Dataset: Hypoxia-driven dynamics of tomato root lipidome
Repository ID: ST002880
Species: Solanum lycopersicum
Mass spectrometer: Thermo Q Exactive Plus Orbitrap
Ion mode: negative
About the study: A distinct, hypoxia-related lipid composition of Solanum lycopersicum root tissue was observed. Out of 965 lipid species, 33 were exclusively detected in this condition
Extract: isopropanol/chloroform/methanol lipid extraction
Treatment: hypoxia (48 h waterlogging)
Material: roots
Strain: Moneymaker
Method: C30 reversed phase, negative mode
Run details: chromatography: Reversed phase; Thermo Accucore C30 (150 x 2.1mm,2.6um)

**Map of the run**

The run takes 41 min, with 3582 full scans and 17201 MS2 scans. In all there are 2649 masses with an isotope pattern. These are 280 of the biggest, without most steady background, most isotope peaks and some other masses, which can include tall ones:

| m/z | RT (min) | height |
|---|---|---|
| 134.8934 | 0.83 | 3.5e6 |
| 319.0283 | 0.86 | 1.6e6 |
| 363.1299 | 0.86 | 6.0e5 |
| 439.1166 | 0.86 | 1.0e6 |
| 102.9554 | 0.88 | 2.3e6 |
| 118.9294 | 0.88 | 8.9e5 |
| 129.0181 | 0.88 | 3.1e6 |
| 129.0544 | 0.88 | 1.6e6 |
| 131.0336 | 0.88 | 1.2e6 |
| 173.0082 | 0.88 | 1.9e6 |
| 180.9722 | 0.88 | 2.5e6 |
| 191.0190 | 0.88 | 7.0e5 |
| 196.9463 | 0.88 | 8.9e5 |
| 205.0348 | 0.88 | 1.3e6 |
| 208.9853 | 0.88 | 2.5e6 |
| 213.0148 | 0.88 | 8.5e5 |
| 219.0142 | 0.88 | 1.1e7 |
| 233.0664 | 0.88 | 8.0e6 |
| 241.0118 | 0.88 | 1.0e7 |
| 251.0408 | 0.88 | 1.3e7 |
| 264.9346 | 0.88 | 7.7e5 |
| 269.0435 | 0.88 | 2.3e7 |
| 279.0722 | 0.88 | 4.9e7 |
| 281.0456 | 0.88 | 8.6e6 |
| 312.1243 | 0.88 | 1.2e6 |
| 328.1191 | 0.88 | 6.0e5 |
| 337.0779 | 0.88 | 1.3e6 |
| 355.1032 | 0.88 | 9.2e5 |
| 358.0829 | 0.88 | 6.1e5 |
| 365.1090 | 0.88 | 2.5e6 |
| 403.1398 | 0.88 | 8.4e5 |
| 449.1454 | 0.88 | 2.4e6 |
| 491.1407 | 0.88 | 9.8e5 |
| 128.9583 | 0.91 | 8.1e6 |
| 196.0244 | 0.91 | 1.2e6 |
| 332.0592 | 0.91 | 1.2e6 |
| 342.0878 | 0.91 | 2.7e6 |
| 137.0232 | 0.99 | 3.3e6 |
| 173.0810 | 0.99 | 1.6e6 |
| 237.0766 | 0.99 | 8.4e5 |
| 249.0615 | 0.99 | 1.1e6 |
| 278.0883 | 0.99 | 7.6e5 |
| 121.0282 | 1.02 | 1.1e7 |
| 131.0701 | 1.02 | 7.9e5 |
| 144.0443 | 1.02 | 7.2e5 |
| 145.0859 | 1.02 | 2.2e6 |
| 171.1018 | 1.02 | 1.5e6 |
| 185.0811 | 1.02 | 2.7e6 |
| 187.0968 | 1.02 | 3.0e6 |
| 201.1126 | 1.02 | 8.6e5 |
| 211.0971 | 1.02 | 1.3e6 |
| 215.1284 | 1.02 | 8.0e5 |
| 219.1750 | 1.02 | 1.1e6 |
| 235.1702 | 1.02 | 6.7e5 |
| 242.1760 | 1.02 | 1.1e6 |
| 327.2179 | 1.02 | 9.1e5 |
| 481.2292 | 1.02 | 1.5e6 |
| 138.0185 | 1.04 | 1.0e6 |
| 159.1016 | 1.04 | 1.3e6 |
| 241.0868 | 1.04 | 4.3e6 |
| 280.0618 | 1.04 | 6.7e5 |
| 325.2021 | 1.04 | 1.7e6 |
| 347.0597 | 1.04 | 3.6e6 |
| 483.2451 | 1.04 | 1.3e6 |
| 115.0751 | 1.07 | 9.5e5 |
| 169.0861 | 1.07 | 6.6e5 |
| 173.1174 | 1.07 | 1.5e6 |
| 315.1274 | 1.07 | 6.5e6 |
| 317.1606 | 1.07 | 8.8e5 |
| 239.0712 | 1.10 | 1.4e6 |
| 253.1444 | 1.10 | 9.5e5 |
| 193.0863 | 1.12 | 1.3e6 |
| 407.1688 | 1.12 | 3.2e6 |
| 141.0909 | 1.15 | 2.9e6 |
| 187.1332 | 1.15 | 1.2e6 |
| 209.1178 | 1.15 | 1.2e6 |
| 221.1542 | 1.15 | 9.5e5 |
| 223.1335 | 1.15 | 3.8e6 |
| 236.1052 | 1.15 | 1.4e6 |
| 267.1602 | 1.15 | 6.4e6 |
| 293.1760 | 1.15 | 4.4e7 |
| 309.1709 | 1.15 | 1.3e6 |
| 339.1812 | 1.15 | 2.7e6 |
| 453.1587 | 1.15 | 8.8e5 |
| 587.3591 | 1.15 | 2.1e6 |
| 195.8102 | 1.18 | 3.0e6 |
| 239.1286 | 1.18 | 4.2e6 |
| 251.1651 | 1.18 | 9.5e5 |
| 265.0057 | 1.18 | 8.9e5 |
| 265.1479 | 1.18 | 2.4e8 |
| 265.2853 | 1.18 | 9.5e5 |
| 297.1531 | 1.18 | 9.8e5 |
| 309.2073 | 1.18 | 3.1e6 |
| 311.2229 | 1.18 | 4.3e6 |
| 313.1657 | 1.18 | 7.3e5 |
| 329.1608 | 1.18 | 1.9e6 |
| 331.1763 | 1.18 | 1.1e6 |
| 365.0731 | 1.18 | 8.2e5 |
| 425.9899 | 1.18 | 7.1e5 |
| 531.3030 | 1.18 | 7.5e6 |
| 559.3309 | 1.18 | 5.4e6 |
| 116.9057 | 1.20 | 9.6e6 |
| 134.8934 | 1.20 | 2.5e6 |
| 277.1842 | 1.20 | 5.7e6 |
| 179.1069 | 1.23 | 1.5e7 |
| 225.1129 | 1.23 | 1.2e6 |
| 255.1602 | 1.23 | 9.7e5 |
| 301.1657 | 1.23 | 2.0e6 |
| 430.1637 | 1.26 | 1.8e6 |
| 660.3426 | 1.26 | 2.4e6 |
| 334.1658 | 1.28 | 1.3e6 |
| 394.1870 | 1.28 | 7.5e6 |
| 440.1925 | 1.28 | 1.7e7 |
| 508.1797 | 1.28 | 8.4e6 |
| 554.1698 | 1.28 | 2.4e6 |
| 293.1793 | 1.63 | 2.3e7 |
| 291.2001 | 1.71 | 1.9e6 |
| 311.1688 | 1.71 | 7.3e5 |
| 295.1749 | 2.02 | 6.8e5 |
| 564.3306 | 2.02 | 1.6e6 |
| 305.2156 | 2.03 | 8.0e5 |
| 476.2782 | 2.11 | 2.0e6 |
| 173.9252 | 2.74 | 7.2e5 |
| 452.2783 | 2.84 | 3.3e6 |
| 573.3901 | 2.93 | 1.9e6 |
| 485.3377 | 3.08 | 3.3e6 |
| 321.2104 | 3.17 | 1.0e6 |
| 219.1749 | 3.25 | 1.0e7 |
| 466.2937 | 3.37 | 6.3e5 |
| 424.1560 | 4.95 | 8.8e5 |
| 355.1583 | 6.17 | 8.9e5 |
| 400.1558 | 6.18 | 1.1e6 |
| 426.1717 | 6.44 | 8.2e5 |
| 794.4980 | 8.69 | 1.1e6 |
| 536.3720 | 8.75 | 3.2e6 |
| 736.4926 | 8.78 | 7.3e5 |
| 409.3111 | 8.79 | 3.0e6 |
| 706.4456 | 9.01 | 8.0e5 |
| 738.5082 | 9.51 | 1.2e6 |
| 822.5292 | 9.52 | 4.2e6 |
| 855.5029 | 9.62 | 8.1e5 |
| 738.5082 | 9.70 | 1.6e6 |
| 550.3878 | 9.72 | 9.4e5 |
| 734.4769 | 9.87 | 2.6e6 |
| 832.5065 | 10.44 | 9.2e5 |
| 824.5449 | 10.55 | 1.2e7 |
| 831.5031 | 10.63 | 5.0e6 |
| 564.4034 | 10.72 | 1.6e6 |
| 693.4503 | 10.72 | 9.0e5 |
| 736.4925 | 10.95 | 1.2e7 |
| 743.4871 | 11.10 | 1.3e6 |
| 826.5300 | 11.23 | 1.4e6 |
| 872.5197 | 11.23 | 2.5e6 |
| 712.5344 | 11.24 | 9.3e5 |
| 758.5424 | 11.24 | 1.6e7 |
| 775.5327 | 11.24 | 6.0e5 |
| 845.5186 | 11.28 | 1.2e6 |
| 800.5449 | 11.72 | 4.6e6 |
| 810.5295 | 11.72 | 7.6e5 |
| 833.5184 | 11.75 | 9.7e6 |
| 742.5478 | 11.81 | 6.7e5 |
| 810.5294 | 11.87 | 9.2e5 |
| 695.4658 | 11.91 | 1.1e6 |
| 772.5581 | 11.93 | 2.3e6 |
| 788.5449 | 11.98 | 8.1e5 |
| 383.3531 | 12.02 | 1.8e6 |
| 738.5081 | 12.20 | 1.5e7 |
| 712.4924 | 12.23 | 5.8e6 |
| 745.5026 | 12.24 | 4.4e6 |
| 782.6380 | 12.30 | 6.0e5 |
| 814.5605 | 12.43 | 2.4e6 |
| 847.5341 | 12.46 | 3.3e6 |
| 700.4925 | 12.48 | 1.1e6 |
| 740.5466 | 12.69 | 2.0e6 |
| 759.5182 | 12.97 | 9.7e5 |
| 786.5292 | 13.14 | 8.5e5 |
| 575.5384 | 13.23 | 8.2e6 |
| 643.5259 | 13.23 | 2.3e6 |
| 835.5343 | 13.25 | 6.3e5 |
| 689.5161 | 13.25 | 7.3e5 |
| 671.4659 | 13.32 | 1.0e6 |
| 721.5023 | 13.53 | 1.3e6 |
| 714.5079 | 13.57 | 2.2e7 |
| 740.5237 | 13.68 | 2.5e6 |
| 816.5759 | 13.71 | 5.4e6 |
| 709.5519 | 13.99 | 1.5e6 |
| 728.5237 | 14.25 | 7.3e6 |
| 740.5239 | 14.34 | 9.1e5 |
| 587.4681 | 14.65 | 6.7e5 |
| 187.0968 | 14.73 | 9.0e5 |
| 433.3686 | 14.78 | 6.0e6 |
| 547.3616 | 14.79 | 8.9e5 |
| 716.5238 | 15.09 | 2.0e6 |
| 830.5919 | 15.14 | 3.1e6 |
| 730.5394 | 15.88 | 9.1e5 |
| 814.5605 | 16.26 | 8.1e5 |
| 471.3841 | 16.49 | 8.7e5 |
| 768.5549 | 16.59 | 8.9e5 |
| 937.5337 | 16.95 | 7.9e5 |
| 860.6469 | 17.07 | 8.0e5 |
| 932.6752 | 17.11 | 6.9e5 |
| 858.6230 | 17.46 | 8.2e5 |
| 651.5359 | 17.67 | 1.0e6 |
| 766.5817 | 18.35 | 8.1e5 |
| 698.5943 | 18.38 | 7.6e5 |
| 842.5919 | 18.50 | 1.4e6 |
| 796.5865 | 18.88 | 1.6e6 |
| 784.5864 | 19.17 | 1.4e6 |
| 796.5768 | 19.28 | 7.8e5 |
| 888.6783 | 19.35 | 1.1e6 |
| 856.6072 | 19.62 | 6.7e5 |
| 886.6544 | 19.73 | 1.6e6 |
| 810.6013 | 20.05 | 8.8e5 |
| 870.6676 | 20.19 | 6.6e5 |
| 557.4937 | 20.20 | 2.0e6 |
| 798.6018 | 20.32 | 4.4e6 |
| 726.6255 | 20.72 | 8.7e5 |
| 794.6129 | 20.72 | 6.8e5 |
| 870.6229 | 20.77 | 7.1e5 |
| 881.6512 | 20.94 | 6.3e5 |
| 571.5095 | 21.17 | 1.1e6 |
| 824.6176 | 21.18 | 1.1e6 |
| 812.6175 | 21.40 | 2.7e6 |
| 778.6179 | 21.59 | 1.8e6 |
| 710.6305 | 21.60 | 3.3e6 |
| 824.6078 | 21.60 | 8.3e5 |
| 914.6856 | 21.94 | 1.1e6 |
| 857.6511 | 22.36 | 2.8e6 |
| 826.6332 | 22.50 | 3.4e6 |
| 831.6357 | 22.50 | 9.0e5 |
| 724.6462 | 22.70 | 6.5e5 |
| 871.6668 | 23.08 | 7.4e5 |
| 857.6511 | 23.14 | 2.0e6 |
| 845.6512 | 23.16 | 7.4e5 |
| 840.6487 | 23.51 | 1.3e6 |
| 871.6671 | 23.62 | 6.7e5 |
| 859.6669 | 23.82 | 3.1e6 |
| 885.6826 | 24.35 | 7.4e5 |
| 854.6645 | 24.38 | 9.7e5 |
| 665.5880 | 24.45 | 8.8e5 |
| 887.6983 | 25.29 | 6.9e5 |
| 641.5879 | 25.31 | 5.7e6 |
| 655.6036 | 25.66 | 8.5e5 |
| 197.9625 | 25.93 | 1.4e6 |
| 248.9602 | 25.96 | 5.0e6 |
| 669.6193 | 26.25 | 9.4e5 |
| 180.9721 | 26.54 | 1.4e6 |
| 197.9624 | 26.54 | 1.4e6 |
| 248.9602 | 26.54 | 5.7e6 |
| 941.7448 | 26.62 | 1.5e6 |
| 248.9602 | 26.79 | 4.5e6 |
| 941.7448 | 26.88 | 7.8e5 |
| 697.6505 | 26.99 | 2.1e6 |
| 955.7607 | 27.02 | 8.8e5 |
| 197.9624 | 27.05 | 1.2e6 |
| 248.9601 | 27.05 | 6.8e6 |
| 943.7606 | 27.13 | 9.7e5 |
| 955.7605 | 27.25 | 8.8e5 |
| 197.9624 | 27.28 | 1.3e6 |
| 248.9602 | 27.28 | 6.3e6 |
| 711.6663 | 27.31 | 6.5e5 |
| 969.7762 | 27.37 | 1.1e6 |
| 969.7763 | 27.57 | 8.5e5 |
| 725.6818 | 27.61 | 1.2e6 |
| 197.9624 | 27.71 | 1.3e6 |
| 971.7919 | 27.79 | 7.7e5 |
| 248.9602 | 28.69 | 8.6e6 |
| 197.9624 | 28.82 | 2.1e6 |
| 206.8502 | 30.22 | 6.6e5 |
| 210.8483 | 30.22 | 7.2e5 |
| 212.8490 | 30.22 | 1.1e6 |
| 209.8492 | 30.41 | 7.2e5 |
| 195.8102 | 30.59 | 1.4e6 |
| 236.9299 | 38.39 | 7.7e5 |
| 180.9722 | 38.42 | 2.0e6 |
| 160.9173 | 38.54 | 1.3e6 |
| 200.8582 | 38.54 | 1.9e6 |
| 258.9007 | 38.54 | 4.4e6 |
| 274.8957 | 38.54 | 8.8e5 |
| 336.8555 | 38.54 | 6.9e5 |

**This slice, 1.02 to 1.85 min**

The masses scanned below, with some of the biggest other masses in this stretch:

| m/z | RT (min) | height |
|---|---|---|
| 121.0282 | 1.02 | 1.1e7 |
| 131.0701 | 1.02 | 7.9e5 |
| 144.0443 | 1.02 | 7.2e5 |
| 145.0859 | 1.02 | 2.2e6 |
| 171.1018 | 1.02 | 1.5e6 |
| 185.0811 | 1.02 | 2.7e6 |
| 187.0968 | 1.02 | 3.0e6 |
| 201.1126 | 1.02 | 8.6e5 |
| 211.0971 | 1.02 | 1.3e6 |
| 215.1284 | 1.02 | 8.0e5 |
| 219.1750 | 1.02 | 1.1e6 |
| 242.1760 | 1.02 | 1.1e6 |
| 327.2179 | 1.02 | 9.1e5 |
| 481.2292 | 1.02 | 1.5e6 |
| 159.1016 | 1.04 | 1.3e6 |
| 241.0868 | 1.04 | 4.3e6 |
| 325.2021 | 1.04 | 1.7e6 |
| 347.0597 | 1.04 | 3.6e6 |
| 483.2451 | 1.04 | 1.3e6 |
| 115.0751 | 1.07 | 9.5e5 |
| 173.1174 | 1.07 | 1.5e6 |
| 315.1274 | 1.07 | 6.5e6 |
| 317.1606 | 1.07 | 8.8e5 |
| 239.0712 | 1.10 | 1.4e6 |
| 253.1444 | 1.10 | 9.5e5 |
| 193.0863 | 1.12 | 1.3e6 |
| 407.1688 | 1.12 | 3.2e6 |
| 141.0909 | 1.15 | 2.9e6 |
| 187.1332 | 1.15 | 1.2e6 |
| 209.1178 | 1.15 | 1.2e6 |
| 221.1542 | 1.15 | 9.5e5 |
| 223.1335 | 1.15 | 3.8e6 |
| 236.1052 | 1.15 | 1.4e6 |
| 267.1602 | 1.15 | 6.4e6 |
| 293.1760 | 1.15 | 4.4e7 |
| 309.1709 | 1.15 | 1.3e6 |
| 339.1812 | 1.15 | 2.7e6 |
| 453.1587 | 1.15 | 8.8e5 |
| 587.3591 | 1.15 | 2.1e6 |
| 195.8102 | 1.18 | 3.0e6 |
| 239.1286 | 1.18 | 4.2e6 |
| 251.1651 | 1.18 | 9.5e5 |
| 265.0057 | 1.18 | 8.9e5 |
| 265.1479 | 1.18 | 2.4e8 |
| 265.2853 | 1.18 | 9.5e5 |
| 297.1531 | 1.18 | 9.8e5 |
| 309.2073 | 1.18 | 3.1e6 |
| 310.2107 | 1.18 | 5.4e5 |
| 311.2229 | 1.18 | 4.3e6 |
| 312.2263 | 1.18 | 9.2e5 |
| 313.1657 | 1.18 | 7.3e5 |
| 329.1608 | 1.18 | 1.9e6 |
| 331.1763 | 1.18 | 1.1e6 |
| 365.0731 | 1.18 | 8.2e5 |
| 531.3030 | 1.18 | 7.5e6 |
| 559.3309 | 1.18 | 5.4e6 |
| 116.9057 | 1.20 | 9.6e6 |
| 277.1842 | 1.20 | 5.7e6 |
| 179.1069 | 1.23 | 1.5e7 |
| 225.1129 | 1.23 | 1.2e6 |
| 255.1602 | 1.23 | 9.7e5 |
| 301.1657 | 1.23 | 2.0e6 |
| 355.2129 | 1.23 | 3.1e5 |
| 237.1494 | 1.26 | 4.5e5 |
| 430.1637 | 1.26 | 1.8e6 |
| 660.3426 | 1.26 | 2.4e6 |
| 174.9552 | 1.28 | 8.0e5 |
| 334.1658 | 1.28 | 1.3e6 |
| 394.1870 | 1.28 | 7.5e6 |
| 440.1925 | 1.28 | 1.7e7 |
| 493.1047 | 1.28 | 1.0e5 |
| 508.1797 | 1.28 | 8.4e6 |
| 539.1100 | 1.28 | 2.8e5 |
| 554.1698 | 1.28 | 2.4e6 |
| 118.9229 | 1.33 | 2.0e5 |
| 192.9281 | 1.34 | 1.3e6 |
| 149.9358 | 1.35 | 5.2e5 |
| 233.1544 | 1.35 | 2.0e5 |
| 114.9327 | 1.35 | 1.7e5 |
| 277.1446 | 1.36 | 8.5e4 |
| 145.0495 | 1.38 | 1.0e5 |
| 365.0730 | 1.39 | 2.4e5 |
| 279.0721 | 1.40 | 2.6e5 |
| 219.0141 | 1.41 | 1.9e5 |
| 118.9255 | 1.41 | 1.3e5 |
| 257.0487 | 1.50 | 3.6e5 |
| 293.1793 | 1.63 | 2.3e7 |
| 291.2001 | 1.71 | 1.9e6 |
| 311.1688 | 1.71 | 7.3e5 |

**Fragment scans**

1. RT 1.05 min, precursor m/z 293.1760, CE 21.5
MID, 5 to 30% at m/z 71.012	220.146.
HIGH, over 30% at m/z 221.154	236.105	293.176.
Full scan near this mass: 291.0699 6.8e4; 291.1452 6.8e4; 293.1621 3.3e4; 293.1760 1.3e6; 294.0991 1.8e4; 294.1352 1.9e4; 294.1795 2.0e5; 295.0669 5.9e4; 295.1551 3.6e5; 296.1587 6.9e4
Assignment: The ion is C17H25O4-.

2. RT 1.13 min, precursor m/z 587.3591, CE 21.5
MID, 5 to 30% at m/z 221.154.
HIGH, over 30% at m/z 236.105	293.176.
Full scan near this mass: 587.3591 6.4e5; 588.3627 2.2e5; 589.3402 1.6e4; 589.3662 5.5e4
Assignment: Appears at about the same time as scan 1, and the two masses fit one molecule, C17H26O4, as [M-H]- there and [2M-H]- here. The ion is then C34H51O8-.

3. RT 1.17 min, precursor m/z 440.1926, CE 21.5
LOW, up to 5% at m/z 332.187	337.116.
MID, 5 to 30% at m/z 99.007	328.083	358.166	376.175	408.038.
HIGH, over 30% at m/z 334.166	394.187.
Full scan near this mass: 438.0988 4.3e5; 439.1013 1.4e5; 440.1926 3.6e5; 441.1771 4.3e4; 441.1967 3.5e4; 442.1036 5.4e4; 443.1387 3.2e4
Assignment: Peaks explained: 394.187 C20H28NO7-, 358.166 C20H24NO5-, 334.166 C18H24NO5-, 332.187 C19H26NO4-. The ion is C21H30NO9-.

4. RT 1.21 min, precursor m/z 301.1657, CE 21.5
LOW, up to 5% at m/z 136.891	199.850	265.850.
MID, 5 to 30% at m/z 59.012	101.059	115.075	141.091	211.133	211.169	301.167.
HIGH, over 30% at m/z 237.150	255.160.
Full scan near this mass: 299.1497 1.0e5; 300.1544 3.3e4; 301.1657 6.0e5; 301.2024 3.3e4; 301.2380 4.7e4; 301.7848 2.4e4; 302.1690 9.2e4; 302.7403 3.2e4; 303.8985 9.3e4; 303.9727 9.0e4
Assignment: The ion is C15H25O6-.

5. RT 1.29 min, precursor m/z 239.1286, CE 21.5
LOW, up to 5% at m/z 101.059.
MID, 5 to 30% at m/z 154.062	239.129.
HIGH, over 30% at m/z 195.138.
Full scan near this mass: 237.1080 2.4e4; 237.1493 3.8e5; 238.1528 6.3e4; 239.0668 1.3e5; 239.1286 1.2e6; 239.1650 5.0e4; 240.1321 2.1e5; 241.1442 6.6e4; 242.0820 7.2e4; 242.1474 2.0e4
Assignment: Ion C13H19O4-, likely [M-H]- of C13H20O4; structure open.
Structure candidates for C13H20O4 [M-H]-, most likely first: 7% CC(C)CC(=O)C1=C(O)C(CC(C)C)OC1=O; 7% CC(C)(C)C(=O)C1(O)OC(=O)C=C1C(C)(C)C (in silico); 86% other

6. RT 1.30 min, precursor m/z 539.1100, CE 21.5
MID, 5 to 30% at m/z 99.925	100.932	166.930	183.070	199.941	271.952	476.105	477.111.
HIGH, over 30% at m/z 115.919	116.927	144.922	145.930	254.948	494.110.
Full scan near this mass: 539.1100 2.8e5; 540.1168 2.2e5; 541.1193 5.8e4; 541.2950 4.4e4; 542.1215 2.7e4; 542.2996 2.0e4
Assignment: Reads as inorganic or metal-containing ion.

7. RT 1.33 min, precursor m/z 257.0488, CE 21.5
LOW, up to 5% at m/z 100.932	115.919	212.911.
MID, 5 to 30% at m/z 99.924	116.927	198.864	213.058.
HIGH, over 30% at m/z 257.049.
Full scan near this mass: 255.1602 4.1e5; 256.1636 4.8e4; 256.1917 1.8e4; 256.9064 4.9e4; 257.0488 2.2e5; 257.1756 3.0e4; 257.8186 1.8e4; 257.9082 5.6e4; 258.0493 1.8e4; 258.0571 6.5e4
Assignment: Reads as inorganic or metal-containing ion.

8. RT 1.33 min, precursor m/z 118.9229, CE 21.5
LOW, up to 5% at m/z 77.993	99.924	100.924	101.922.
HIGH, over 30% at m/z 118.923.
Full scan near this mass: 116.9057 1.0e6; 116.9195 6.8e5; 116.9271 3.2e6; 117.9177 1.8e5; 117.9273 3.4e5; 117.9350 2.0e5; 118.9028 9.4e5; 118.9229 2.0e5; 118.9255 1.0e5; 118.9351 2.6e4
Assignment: Reads as inorganic or metal-containing ion. The spectrum may be mixed.

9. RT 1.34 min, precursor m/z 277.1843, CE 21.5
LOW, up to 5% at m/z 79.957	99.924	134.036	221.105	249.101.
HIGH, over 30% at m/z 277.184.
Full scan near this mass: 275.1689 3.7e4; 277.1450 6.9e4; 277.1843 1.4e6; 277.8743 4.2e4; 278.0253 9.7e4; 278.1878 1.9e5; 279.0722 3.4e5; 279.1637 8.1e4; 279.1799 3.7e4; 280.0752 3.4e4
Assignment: Ion formula probably C14H29O3S-. A better scan would help confirm this.

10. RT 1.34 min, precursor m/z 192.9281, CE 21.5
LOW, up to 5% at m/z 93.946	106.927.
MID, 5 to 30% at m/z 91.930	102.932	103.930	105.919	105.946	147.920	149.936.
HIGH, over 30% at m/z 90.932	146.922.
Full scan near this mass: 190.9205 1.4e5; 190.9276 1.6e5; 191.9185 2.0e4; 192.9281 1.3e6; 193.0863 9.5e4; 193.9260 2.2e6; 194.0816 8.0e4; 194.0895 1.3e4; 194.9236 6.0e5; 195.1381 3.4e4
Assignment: Reads as inorganic or metal-containing ion.

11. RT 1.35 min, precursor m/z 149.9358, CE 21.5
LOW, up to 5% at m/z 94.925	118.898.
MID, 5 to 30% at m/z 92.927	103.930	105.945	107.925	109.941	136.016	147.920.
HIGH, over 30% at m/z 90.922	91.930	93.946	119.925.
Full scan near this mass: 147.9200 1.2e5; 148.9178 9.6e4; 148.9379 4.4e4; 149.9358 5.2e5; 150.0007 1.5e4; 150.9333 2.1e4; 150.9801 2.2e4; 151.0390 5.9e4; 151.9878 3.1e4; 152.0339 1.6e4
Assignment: Reads as inorganic or metal-containing ion.

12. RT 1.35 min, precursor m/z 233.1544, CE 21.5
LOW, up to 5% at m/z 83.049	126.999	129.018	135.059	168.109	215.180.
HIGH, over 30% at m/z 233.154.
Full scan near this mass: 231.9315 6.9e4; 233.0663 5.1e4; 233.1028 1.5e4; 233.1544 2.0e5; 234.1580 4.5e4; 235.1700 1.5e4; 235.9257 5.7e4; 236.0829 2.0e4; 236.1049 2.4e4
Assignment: Ion formula probably C15H21O2-. This ion alone may not settle the call.

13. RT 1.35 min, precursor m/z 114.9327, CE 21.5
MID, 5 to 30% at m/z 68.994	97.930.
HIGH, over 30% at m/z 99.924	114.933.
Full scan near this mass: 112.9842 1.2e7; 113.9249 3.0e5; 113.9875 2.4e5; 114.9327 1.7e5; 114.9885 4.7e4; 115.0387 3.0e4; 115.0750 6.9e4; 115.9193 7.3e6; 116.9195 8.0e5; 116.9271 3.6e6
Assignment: Reads as inorganic or metal-containing ion. A better scan would help confirm this.

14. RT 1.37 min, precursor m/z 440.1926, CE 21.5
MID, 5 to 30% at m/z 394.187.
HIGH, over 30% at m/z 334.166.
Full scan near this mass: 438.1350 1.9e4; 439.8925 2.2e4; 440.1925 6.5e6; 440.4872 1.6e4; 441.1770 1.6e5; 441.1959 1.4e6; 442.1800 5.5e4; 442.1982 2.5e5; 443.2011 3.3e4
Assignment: Fragment formulas: 394.187 C20H28NO7-, 334.166 C18H24NO5-. The ion is C21H30NO9-.

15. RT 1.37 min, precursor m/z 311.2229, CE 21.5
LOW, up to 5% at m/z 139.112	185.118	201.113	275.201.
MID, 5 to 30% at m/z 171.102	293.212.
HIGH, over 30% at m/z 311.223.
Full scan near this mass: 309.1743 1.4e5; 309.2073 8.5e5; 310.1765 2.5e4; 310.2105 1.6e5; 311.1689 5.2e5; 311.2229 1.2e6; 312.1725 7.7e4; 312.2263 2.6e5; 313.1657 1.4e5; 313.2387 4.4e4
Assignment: Losses from the precursor: H2O to 293.212, 2 H2O to 275.201. Ion C18H31O4-, likely [M-H]- of C18H32O4; structure open. A better scan would help confirm this.

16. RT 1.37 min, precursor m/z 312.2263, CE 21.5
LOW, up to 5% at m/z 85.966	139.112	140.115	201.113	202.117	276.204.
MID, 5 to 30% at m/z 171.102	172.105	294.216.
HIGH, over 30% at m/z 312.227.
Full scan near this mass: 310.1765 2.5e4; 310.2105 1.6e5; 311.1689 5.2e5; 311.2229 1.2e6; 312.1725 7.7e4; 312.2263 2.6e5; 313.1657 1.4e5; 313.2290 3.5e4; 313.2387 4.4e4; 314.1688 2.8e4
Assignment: Losses from the precursor: H2O to 294.216, 2 H2O to 276.204. The ion is C18H31O4-. What was isolated is the M+1 isotope of that ion.

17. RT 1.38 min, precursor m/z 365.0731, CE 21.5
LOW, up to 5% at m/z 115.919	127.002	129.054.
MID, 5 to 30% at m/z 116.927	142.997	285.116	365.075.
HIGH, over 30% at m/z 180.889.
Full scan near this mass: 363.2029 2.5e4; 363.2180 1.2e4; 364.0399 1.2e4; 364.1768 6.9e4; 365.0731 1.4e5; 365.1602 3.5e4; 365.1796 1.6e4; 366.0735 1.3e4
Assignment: Reads as inorganic or metal-containing ion.

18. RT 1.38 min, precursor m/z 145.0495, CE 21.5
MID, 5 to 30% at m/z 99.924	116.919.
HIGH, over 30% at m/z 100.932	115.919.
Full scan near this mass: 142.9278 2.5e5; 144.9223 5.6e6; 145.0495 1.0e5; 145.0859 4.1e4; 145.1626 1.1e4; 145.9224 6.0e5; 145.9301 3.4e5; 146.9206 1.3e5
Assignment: Reads as inorganic or metal-containing ion. The spectrum may be mixed.

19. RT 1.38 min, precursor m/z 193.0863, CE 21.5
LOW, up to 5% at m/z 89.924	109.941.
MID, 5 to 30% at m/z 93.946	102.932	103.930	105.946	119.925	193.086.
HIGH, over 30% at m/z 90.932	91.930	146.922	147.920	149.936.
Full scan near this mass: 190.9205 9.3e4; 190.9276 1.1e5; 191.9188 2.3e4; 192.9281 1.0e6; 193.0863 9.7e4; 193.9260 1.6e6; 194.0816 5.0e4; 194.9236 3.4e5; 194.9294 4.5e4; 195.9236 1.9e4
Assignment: Reads as inorganic or metal-containing ion. The spectrum may be mixed.

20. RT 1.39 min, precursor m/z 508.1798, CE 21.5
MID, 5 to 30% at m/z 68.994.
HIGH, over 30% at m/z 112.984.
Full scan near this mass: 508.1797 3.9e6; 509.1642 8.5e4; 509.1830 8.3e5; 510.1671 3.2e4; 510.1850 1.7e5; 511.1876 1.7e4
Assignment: This mass peaks at the same time as that of scan 3, and together they fit one molecule, C20H29NO7, as [M+HCOO]- there and [M+HCOO+HCOONa]- here. That would make the ion C22H31NNaO11-.

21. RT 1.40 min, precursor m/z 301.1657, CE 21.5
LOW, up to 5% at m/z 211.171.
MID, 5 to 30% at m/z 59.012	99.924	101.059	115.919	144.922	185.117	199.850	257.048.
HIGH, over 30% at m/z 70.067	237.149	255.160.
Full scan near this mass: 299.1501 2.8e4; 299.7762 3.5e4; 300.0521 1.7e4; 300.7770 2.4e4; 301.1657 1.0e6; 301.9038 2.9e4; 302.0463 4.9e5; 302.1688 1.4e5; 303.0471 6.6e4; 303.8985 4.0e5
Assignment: The ion is C15H25O6-. This ion alone may not settle the call.

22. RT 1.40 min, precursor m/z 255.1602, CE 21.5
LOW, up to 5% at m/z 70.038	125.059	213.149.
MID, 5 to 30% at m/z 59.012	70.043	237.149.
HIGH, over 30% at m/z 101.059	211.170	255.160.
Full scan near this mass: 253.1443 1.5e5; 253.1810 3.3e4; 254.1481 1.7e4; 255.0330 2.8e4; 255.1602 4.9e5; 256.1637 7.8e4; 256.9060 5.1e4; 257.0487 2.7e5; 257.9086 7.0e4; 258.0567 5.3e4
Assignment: Appears at about the same time as scan 4, which has this ion among its fragments, so it may be a piece formed before the scan. From this scan alone: Losses from the precursor: CO2 to 211.170. Fragments: 237.149 C14H21O3-, 213.149 C12H21O3-, 211.170 C13H23O2-. Ion C14H23O4-, likely [M-H]- of C14H24O4; structure open.

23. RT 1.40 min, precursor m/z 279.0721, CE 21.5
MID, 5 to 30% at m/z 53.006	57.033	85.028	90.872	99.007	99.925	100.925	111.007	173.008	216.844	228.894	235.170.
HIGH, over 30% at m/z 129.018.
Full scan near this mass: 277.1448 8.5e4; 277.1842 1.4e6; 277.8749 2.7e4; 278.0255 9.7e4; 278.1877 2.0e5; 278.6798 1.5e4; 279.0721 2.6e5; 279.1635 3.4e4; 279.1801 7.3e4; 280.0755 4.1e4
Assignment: The ion is C10H15O9-.

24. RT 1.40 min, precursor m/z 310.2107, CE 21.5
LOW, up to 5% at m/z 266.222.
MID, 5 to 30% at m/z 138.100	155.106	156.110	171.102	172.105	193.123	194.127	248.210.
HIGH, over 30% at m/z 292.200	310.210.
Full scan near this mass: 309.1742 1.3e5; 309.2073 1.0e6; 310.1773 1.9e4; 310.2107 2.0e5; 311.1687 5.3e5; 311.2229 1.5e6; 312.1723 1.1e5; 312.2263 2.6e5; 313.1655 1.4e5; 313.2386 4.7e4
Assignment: Losses from the precursor: H2O to 292.200. The ion is C18H29O4-. What was isolated is the M+1 isotope of that ion.

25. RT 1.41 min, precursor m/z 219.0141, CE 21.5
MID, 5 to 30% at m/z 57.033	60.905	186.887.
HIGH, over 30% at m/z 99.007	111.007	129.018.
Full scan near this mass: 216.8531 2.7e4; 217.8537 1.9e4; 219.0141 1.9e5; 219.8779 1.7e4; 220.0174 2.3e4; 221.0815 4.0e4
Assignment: Ion formula probably C7H7O8-.

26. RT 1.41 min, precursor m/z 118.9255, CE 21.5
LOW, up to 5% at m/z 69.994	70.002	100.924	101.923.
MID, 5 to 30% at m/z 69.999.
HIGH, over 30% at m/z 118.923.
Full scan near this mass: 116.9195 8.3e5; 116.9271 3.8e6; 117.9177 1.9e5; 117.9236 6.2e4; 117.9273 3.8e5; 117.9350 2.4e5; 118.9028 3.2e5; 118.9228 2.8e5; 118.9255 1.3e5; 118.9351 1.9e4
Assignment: Reads as inorganic or metal-containing ion. A better scan would help confirm this. The spectrum may be mixed.

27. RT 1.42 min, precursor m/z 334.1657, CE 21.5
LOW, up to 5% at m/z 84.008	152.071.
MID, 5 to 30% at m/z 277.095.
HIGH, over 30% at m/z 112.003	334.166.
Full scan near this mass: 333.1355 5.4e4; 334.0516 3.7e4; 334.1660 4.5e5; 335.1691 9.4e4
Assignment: This mass peaks at the same time as that of scan 3, whose fragments include this mass, so it may be a piece formed before the scan. Going by this scan only: Ion formula probably C18H24NO5-.

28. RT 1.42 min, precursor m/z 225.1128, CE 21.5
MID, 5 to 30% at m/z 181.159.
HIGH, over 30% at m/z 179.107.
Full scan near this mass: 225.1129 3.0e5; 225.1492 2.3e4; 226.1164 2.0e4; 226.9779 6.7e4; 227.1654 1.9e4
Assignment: Losses from the precursor: CH2O2 to 179.107. Ion formula probably C12H17O4-. A better scan would help confirm this.

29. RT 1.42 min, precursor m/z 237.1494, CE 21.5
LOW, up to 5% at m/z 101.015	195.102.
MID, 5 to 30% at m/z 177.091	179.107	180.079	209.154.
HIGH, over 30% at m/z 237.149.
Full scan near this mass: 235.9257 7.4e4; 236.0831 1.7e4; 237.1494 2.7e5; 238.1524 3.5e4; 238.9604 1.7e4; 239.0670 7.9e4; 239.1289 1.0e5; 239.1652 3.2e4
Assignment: This mass peaks at the same time as that of scan 4, which has this ion among its fragments, so it may be a piece formed before the scan. From this scan alone: Losses from the precursor: CO to 209.154, C3H6 to 195.102. The ion is C14H21O3-. A better scan would help confirm this.

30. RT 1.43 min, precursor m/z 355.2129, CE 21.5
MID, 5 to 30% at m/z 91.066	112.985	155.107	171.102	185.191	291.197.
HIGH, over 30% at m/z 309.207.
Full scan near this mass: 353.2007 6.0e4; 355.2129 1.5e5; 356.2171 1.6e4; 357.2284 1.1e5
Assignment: Fragments: 309.207 C18H29O4-, 185.191 C12H25O-, 171.102 C9H15O3-, 155.107 C9H15O2-. The ion is C19H31O6-.

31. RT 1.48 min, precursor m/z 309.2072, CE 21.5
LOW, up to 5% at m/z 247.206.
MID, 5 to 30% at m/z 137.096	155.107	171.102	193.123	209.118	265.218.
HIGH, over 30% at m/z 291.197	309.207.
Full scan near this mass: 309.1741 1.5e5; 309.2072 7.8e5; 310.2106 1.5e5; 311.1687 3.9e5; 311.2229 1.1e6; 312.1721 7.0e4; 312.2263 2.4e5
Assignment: Assigned product ions: 291.197 C18H27O3-, 193.123 C12H17O2-, 171.102 C9H15O3-, 155.107 C9H15O2-. Ion C18H29O4-, likely [M-H]- of C18H30O4; structure open. Likely class: Fatty Acyls.

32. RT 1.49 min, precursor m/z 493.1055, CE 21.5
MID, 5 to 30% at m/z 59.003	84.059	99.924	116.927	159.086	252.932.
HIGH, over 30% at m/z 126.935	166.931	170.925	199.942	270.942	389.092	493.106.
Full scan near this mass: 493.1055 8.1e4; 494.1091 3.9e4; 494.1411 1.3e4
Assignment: Reads as inorganic or metal-containing ion.

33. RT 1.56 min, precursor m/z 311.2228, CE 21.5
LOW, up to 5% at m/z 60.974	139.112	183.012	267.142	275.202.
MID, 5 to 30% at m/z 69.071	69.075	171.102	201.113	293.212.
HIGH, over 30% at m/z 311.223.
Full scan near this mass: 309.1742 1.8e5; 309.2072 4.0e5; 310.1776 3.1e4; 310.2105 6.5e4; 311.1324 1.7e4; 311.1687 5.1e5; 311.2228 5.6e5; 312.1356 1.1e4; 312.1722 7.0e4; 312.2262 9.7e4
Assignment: Ion C18H31O4-, likely [M-H]- of C18H32O4; structure open.

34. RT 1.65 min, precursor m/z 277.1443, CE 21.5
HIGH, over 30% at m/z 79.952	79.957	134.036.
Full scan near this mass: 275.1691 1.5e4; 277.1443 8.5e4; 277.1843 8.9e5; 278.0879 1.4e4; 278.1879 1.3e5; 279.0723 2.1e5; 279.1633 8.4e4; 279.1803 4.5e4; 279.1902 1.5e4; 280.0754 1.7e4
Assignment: Ion formula probably C16H21O4-. The spectrum may be mixed.

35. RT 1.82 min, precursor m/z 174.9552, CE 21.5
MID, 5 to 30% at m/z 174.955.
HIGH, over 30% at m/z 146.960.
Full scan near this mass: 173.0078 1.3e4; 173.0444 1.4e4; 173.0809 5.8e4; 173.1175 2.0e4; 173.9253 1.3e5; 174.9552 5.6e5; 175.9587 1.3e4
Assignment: Reads as inorganic or metal-containing ion.

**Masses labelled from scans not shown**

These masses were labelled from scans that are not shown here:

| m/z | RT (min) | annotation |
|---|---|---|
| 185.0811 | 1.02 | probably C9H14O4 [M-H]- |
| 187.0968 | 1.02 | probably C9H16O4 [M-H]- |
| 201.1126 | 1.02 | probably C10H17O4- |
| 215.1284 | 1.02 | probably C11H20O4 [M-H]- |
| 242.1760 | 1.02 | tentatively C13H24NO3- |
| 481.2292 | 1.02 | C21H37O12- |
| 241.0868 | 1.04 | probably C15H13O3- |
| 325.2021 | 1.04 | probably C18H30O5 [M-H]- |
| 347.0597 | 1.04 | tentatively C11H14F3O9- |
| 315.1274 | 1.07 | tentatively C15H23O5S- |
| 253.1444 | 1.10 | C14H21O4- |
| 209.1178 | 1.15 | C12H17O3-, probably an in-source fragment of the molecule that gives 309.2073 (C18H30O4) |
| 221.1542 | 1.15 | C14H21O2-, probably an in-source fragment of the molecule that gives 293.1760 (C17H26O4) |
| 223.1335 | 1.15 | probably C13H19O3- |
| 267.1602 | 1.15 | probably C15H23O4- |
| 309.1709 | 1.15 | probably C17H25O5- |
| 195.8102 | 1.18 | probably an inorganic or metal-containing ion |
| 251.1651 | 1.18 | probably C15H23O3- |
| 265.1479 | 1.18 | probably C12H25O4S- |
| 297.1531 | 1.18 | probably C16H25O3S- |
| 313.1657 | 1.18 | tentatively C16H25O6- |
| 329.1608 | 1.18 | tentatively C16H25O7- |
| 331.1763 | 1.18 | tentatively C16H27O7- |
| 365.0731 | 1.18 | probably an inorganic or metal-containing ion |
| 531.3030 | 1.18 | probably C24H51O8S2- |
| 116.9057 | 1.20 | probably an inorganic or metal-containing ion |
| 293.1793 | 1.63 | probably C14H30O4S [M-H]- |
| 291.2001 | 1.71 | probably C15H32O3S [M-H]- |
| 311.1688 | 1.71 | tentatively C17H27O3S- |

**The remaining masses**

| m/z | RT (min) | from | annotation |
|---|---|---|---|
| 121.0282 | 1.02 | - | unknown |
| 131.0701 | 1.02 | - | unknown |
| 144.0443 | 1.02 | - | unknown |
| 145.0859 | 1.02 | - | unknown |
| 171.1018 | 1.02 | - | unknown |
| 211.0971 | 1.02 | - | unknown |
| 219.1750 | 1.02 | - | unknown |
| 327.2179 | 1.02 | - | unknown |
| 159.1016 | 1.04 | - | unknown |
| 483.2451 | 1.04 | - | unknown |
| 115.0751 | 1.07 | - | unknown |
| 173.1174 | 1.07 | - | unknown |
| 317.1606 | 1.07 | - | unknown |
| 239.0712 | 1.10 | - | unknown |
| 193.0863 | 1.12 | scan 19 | probably an inorganic or metal-containing ion |
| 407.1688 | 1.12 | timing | probably [M+CF3COO]- of the molecule that gives 293.1760 (C17H26O4) |
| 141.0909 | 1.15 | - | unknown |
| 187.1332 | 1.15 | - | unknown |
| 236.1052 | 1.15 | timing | probably an in-source fragment of the molecule that gives 293.1760 (C17H26O4) |
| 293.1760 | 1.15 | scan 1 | C17H25O4-, which with 339.1812, 407.1688, 587.3591, 221.1542 and 236.1052 fits [M-H]- of C17H26O4 |
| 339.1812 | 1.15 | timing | probably [M+HCOO]- of the molecule that gives 293.1760 (C17H26O4) |
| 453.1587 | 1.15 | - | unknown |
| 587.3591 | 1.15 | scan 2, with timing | probably [2M-H]- of the molecule that gives 293.1760 (C17H26O4) |
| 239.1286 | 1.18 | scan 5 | probably C13H20O4 [M-H]- |
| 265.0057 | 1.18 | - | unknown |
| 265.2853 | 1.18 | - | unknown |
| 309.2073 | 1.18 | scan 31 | probably C18H30O4 [M-H]- |
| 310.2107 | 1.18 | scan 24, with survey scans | probably an isotope peak of 309.2073 |
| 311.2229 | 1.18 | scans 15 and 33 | probably C18H32O4 [M-H]- |
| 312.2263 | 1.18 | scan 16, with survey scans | probably an isotope peak of 311.2229 |
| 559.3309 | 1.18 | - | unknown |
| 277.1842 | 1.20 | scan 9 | tentatively C14H29O3S- |
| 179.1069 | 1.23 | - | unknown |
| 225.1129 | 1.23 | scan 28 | tentatively C12H17O4- |
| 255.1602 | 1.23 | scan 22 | probably C14H24O4 [M-H]- |
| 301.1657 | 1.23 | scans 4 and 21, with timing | probably [M+HCOO]- of the molecule that gives 255.1602 (C14H24O4) |
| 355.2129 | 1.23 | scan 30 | C19H31O6- |
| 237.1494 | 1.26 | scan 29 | probably C14H21O3- |
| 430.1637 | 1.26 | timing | probably [M+Cl]- of the molecule that gives 440.1925 (C20H29NO7) |
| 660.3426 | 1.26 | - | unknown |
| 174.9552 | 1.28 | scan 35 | probably an inorganic or metal-containing ion |
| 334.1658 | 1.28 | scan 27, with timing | C18H24NO5-, probably an in-source fragment of the molecule that gives 440.1925 (C20H29NO7) |
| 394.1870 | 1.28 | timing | probably [M-H]- of the molecule that gives 440.1925 (C20H29NO7) |
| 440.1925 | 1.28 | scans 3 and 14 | C21H30NO9-, which with 394.1870, 430.1637, 508.1797 and 334.1658 fits [M+HCOO]- of C20H29NO7 |
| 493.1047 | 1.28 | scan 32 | probably an inorganic or metal-containing ion |
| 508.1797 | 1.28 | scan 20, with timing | probably [M+HCOO+HCOONa]- of the molecule that gives 440.1925 (C20H29NO7) |
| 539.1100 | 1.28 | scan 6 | probably an inorganic or metal-containing ion |
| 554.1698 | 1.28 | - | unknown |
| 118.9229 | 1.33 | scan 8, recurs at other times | probably an inorganic or metal-containing ion (perhaps background, or a peak's tail) |
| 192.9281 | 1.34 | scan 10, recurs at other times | probably an inorganic or metal-containing ion (perhaps background, or a peak's tail) |
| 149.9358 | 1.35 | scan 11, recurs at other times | probably an inorganic or metal-containing ion (perhaps background, or a peak's tail) |
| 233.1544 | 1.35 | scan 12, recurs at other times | tentatively C15H21O2- (perhaps background, or a peak's tail) |
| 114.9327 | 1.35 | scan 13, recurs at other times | probably an inorganic or metal-containing ion (perhaps background, or a peak's tail) |
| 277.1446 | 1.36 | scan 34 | tentatively C16H21O4- (the spectrum may be mixed) |
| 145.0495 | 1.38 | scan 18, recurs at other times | probably an inorganic or metal-containing ion (perhaps background, or a peak's tail) |
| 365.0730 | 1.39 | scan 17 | probably an inorganic or metal-containing ion |
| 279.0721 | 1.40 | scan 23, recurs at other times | probably C10H15O9- (perhaps background, or a peak's tail) |
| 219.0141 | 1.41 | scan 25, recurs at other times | tentatively C7H7O8- (perhaps background, or a peak's tail) |
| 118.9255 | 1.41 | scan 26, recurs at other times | probably an inorganic or metal-containing ion (perhaps background, or a peak's tail) |
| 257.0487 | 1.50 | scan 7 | probably an inorganic or metal-containing ion |

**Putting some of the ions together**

- At 1.15 min, 6 masses probably come from one molecule, C17H26O4: 293.1760 [M-H]-, 339.1812 [M+HCOO]-, 407.1688 [M+CF3COO]-, 587.3591 [2M-H]-, 221.1542 fragment and 236.1052 fragment.
- At 1.18 min, 2 masses probably come from one molecule, C18H30O4: 309.2073 [M-H]- and 209.1178 fragment.
- At 1.23 min, 2 masses probably come from one molecule, C14H24O4: 255.1602 [M-H]- and 301.1657 [M+HCOO]-.
- At 1.28 min, 5 masses probably come from one molecule, C20H29NO7: 440.1925 [M+HCOO]-, 394.1870 [M-H]-, 430.1637 [M+Cl]-, 508.1797 [M+HCOO+HCOONa]- and 334.1658 fragment.